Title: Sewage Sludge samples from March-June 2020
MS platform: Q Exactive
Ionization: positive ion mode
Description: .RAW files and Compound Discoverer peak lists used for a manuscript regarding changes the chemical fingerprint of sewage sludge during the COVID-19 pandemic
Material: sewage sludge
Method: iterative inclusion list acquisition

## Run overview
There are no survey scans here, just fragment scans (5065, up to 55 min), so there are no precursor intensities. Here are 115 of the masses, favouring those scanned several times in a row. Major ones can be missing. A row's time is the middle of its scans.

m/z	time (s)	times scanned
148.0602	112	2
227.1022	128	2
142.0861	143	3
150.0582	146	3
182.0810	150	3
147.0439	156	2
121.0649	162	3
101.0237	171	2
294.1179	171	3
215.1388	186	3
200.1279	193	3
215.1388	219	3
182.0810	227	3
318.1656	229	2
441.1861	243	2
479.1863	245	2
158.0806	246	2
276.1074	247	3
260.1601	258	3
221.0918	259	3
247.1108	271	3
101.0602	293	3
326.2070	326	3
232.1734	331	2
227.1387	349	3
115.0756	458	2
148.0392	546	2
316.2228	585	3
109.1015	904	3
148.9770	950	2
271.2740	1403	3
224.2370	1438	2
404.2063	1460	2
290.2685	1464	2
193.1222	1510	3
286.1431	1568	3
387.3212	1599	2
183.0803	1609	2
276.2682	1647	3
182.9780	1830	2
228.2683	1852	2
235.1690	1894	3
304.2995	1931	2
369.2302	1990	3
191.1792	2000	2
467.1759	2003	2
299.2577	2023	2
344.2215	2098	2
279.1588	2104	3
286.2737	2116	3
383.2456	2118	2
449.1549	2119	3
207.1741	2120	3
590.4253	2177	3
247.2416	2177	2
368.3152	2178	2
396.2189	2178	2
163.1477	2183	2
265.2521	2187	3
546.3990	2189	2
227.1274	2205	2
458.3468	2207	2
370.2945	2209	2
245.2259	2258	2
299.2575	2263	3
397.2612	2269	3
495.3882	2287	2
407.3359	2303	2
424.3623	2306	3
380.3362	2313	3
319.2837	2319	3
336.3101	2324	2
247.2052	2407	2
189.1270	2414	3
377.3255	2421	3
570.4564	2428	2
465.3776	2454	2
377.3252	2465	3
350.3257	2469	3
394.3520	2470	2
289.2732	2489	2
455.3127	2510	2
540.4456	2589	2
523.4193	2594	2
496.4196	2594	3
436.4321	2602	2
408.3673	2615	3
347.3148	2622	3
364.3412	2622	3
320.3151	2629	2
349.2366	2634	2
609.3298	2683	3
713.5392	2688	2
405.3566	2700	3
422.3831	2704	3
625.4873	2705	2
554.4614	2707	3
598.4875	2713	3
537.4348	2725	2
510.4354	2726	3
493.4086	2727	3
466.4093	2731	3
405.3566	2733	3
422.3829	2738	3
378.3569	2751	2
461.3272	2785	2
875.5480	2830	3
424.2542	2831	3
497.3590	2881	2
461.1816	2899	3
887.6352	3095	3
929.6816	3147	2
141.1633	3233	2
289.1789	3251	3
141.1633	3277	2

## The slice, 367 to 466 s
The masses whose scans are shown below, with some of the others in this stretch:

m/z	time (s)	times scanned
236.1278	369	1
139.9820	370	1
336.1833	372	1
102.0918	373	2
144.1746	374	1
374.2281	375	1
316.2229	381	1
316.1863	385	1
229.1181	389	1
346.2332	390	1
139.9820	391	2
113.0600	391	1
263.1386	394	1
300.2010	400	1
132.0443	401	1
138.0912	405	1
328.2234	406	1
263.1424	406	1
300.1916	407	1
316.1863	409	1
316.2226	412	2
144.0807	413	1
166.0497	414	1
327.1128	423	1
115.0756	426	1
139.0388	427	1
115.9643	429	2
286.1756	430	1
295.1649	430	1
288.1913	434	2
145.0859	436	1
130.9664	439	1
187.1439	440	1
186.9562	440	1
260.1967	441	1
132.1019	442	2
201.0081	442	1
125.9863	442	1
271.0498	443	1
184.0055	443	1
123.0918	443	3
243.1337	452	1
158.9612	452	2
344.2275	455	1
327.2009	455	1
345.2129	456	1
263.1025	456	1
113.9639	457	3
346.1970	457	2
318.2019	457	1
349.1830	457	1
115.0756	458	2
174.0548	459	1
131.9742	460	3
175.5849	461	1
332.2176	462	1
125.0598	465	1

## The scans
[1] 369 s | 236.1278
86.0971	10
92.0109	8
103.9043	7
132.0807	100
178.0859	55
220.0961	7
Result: C13H18NO3+; most likely C13H17NO3 as [M+H]+. No structure assigned. (p = 0.74).
Ranked candidates for C13H17NO3 [M+H]+:
  2-(3-oxobutylamino)-3-phenylpropanoic acid, CC(=O)CCNC(Cc1ccccc1)C(=O)O 0.22
  other 0.78
Annotated peaks:
  86.0971 C5H12N+
  132.0807 C9H10N+
  178.0859 C10H12NO2+

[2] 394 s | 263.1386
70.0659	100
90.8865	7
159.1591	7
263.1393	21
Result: C14H19N2O3+; most likely C14H18N2O3 as [M+H]+. No structure assigned. (p = 0.84).
Annotated peaks:
  70.0659 C4H8N+
  263.1393 C14H19N2O3+ precursor

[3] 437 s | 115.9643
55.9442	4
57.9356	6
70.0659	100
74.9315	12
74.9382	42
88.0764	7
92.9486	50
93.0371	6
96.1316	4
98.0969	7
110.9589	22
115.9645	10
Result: Reads as inorganic or metal-containing ion. (p = 0.80)

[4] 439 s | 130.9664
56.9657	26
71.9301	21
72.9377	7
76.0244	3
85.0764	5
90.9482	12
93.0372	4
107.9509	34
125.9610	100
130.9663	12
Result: Reads as inorganic or metal-containing ion. (p = 0.80)

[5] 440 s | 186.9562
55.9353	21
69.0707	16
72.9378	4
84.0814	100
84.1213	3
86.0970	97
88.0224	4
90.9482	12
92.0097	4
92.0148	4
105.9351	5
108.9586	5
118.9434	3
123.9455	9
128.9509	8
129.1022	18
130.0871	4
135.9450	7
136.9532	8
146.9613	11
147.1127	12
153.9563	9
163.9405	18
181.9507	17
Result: Reads as inorganic or metal-containing ion. (p = 0.80)

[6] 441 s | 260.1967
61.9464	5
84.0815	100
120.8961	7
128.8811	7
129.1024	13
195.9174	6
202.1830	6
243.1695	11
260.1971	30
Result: C12H26N3O3+; most likely C12H25N3O3 as [M+H]+. No structure assigned. A better scan would help confirm this. (p = 0.87).
Ranked candidates for C12H25N3O3 [M+H]+:
  H-Lys-Leu-OH, CC(C)CC(NC(=O)C(N)CCCCN)C(=O)O 0.36
  other 0.64
Annotated peaks:
  84.0815 C5H10N+
  129.1024 C6H13N2O+
  260.1971 C12H26N3O3+ precursor

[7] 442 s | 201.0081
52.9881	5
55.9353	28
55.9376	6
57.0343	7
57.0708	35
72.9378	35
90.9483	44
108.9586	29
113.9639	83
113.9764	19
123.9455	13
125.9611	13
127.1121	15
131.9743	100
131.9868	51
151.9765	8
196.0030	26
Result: Reads as inorganic or metal-containing ion. (p = 0.80)

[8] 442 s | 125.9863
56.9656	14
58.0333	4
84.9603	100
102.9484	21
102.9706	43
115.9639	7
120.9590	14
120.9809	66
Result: Reads as inorganic or metal-containing ion. (p = 0.80)

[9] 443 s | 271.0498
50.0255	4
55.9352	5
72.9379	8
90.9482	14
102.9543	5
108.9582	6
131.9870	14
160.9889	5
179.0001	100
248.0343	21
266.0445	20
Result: Reads as iron adduct ion (FeC10H17NO4+). (p = 0.86)

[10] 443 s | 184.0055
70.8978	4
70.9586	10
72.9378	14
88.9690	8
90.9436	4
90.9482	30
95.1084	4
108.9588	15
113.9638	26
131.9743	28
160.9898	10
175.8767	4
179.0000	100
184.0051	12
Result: Reads as inorganic or metal-containing ion. (p = 0.80)

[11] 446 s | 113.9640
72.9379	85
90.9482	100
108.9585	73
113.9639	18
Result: Reads as iron adduct ion (FeC2H4NO+). (p = 0.97)

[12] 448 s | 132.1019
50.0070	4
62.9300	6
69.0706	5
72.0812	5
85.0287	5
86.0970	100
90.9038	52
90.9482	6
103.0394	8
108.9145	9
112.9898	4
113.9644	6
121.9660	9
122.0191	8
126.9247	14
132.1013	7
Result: Tentatively Leucine, CC(C)CC(N)C(=O)O or a related isomer (C6H13NO2, [M+H]+). (p = 0.56). Likely class: Carboxylic acids and derivatives.
Annotated peaks:
  69.0706 C5H9+
  72.0812 C4H10N+
  86.0970 C5H12N+
  132.1013 C6H14NO2+ precursor

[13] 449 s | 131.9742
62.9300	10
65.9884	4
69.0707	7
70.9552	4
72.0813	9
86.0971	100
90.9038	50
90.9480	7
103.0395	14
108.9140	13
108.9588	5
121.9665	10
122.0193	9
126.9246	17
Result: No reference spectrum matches. No formula scored well.

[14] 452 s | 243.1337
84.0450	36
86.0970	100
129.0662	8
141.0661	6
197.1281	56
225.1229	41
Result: C11H19N2O4+; most likely C11H18N2O4 as [M+H]+. No structure assigned. (p = 0.84). Likely class: Carboxylic acids and derivatives.
Ranked candidates for C11H18N2O4 [M+H]+:
  3-(5-butan-2-yl-3,6-dioxopiperazin-2-yl)propanoic acid, CCC(C)C1NC(=O)C(CCC(=O)O)NC1=O 0.04
  PyroglutamylIsoleucine, CCC(C)C(NC(=O)C1CCC(=O)N1)C(=O)O 0.04
  Pyroglutamylleucine, CC(C)CC(NC(=O)C1CCC(=O)N1)C(=O)O 0.04
  other 0.88
Annotated peaks:
  84.0450 C4H6NO+
  86.0970 C5H12N+
  129.0662 C5H9N2O2+
  141.0661 C6H9N2O2+
  197.1281 C10H17N2O2+

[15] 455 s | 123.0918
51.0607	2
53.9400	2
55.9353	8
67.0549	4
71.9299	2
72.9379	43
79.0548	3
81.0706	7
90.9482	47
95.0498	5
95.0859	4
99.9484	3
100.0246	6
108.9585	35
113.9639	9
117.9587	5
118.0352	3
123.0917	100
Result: Best ion formula, uncertain: C7H11N2+. This spectrum alone may not be enough to confirm it. Some main peaks are unassigned, so the spectrum may be mixed.

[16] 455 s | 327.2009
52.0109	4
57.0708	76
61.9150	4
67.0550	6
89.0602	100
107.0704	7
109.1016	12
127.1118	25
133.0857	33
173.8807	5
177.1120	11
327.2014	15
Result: Best structure, with high confidence: heptaethylene glycol, OCCOCCOCCOCCOCCOCCOCCO (C14H30O8, [M+H]+). (p = 0.94). Likely class: Organooxygen compounds.
Ranked candidates for C14H30O8 [M+H]+:
  heptaethylene glycol, OCCOCCOCCOCCOCCOCCOCCO 0.94
  other 0.06
Annotated peaks:
  57.0708 C4H9+
  67.0550 C5H7+
  89.0602 C4H9O2+ (piece *CCOCCO)
  107.0704 C4H11O3+ (piece *OCCOCCO)
  109.1016 C8H13+
  127.1118 C8H15O+
  133.0857 C6H13O3+ (piece *CCOCCOCCO)
  177.1120 C8H17O4+ (piece *CCOCCOCCOCCO)
  327.2014 C14H31O8+ precursor

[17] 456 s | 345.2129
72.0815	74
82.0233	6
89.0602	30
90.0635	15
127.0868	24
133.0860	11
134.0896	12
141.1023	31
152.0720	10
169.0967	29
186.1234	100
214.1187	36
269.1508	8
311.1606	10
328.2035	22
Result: Best ion formula, uncertain: C15H29N4O5+. (p = 0.76).
Ranked candidates for C15H28N4O5 [M+H]+:
  Asn-Val-Ile, CCC(C)C(NC(=O)C(NC(=O)C(N)CC(N)=O)C(C)C)C(=O)O 0.13
  Val-Asn-Ile, CCC(C)C(NC(=O)C(CC(N)=O)NC(=O)C(N)C(C)C)C(=O)O 0.07
  Val-Asn-Leu, CC(C)CC(NC(=O)C(CC(N)=O)NC(=O)C(N)C(C)C)C(=O)O 0.04
  other 0.76
Annotated peaks:
  72.0815 C4H10N+
  89.0602 C4H9O2+
  127.0868 C6H11N2O+
  133.0860 C6H13O3+
  141.1023 C7H13N2O+
  152.0720 C8H10NO2+
  169.0967 C8H13N2O2+
  186.1234 C8H16N3O2+
  214.1187 C9H16N3O3+
  269.1508 C13H21N2O4+

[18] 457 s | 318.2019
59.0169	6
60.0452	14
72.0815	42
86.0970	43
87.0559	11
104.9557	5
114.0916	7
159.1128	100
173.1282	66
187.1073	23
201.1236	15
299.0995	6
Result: C14H28N3O5+; most likely C14H27N3O5 as [M+H]+. No structure assigned. (p = 0.99). Likely class: Carboxylic acids and derivatives.
Ranked candidates for C14H27N3O5 [M+H]+:
  Ser-Val-Ile, CCC(C)C(NC(=O)C(NC(=O)C(N)CO)C(C)C)C(=O)O 0.20
  Ser-Val-Leu, CC(C)CC(NC(=O)C(NC(=O)C(N)CO)C(C)C)C(=O)O 0.15
  Ser-Leu-Val, CC(C)CC(NC(=O)C(N)CO)C(=O)NC(C(=O)O)C(C)C 0.07
  other 0.58
Annotated peaks:
  60.0452 C2H6NO+
  72.0815 C4H10N+
  86.0970 C5H12N+
  87.0559 C3H7N2O+
  114.0916 C6H12NO+
  159.1128 C7H15N2O2+
  173.1282 C8H17N2O2+
  187.1073 C8H15N2O3+
  201.1236 C9H17N2O3+

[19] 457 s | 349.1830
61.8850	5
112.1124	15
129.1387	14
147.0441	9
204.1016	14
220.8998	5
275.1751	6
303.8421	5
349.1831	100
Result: Elutes with scan 16, and together they fit one molecule, C14H30O8, as [M+H]+ there and [M+Na]+ here. So this ion is probably C14H30NaO8+.

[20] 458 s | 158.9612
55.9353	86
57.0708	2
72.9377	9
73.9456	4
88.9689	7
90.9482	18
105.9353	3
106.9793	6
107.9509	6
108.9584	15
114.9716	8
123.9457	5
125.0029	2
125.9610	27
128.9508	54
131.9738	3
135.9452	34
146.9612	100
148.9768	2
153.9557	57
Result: Reads as inorganic or metal-containing ion. (p = 0.80)

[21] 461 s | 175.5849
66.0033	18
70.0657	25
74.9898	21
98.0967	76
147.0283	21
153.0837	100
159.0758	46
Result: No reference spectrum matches. No formula scored well.

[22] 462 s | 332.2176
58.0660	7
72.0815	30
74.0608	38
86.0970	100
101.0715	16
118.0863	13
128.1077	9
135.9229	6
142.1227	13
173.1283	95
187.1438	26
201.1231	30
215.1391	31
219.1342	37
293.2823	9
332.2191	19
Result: C15H30N3O5+; most likely C15H29N3O5 as [M+H]+. No structure assigned. (p = 1.00). Likely class: Polypeptides.
Ranked candidates for C15H29N3O5 [M+H]+:
  Ile-Thr-Val, CCC(C)C(N)C(=O)NC(C(=O)NC(C(=O)O)C(C)C)C(C)O 0.14
  Leu-Thr-Val, CC(C)CC(N)C(=O)NC(C(=O)NC(C(=O)O)C(C)C)C(C)O 0.13
  other 0.73
Annotated peaks:
  58.0660 C3H8N+
  72.0815 C4H10N+
  74.0608 C3H8NO+
  86.0970 C5H12N+
  101.0715 C4H9N2O+
  118.0863 C5H12NO2+
  128.1077 C7H14NO+
  142.1227 C8H16NO+
  173.1283 C8H17N2O2+
  187.1438 C9H19N2O2+
  201.1231 C9H17N2O3+
  215.1391 C10H19N2O3+
  219.1342 C9H19N2O4+
  332.2191 C15H30N3O5+ precursor

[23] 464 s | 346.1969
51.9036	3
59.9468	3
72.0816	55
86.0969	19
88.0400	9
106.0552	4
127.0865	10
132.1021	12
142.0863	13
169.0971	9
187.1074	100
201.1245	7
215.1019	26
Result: Tentatively Asp-Val-Leu, CC(C)CC(NC(=O)C(NC(=O)C(N)CC(=O)O)C(C)C)C(=O)O or a related isomer (C15H27N3O6, [M+H]+). (p = 0.51). Likely class: Polypeptides.
Ranked candidates for C15H27N3O6 [M+H]+:
  Asp-Val-Leu, CC(C)CC(NC(=O)C(NC(=O)C(N)CC(=O)O)C(C)C)C(=O)O 0.29
  Asp-Val-Ile, CCC(C)C(NC(=O)C(NC(=O)C(N)CC(=O)O)C(C)C)C(=O)O 0.12
  other 0.59
Annotated peaks:
  72.0816 C4H10N+
  86.0969 C5H12N+
  88.0400 C3H6NO2+
  127.0865 C6H11N2O+
  132.1021 C6H14NO2+
  142.0863 C7H12NO2+
  169.0971 C8H13N2O2+
  187.1074 C8H15N2O3+
  201.1245 C9H17N2O3+

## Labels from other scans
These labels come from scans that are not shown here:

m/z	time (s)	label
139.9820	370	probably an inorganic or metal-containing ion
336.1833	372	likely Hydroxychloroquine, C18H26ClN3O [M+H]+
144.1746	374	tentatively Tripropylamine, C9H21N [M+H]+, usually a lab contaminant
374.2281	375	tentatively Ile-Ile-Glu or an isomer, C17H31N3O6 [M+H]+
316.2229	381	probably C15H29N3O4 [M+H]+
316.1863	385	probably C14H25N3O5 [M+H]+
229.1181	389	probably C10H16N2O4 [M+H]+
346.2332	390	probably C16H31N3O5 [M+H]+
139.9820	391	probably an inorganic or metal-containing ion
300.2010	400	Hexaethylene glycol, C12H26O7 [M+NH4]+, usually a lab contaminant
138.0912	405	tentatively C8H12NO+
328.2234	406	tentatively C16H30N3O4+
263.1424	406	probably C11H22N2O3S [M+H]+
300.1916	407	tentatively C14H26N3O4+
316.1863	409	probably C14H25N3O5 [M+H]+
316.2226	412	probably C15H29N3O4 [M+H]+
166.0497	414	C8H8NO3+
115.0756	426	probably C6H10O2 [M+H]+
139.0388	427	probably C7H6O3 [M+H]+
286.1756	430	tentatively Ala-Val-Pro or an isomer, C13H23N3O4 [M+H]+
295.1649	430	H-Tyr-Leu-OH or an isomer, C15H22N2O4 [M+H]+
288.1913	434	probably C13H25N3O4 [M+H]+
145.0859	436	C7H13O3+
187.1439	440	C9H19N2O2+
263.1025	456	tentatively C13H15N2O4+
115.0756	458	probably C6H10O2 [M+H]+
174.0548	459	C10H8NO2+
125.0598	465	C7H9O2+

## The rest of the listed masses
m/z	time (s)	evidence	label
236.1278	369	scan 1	probably C13H17NO3 [M+H]+
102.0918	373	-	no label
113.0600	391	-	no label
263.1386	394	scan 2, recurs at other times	probably C14H18N2O3 [M+H]+ (perhaps background, or a peak's tail)
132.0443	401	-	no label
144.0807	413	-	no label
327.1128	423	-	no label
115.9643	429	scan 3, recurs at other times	probably an inorganic or metal-containing ion (perhaps background, or a peak's tail)
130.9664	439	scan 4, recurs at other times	probably an inorganic or metal-containing ion (perhaps background, or a peak's tail)
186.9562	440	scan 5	probably an inorganic or metal-containing ion
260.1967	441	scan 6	probably C12H25N3O3 [M+H]+
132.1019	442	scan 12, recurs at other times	tentatively Leucine or an isomer, C6H13NO2 [M+H]+ (perhaps background, or a peak's tail)
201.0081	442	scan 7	probably an inorganic or metal-containing ion
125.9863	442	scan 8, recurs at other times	probably an inorganic or metal-containing ion (perhaps background, or a peak's tail)
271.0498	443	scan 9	probably an iron adduct ion
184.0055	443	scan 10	probably an inorganic or metal-containing ion
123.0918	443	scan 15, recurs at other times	tentatively C7H11N2+ (the spectrum may be mixed) (perhaps background, or a peak's tail)
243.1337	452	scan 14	probably C11H18N2O4 [M+H]+
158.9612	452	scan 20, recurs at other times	probably an inorganic or metal-containing ion (perhaps background, or a peak's tail)
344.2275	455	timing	probably [M+NH4]+ of the molecule that gives 327.2009 (heptaethylene glycol), usually a lab contaminant
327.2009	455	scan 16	heptaethylene glycol, C14H30O8 [M+H]+, usually a lab contaminant
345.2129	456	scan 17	tentatively C15H29N4O5+
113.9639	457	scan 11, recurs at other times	probably an iron adduct ion (perhaps background, or a peak's tail)
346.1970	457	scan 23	tentatively Asp-Val-Leu or an isomer, C15H27N3O6 [M+H]+
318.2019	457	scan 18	probably C14H27N3O5 [M+H]+
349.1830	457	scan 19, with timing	probably [M+Na]+ of the molecule that gives 327.2009 (heptaethylene glycol), usually a lab contaminant
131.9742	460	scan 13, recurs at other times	no label (perhaps background, or a peak's tail)
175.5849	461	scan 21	no label
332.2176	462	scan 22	probably C15H29N3O5 [M+H]+

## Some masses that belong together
- At 455 s, 3 masses probably come from one molecule, heptaethylene glycol (C14H30O8), usually a lab contaminant: 327.2009 [M+H]+, 349.1830 [M+Na]+ and 344.2275 [M+NH4]+.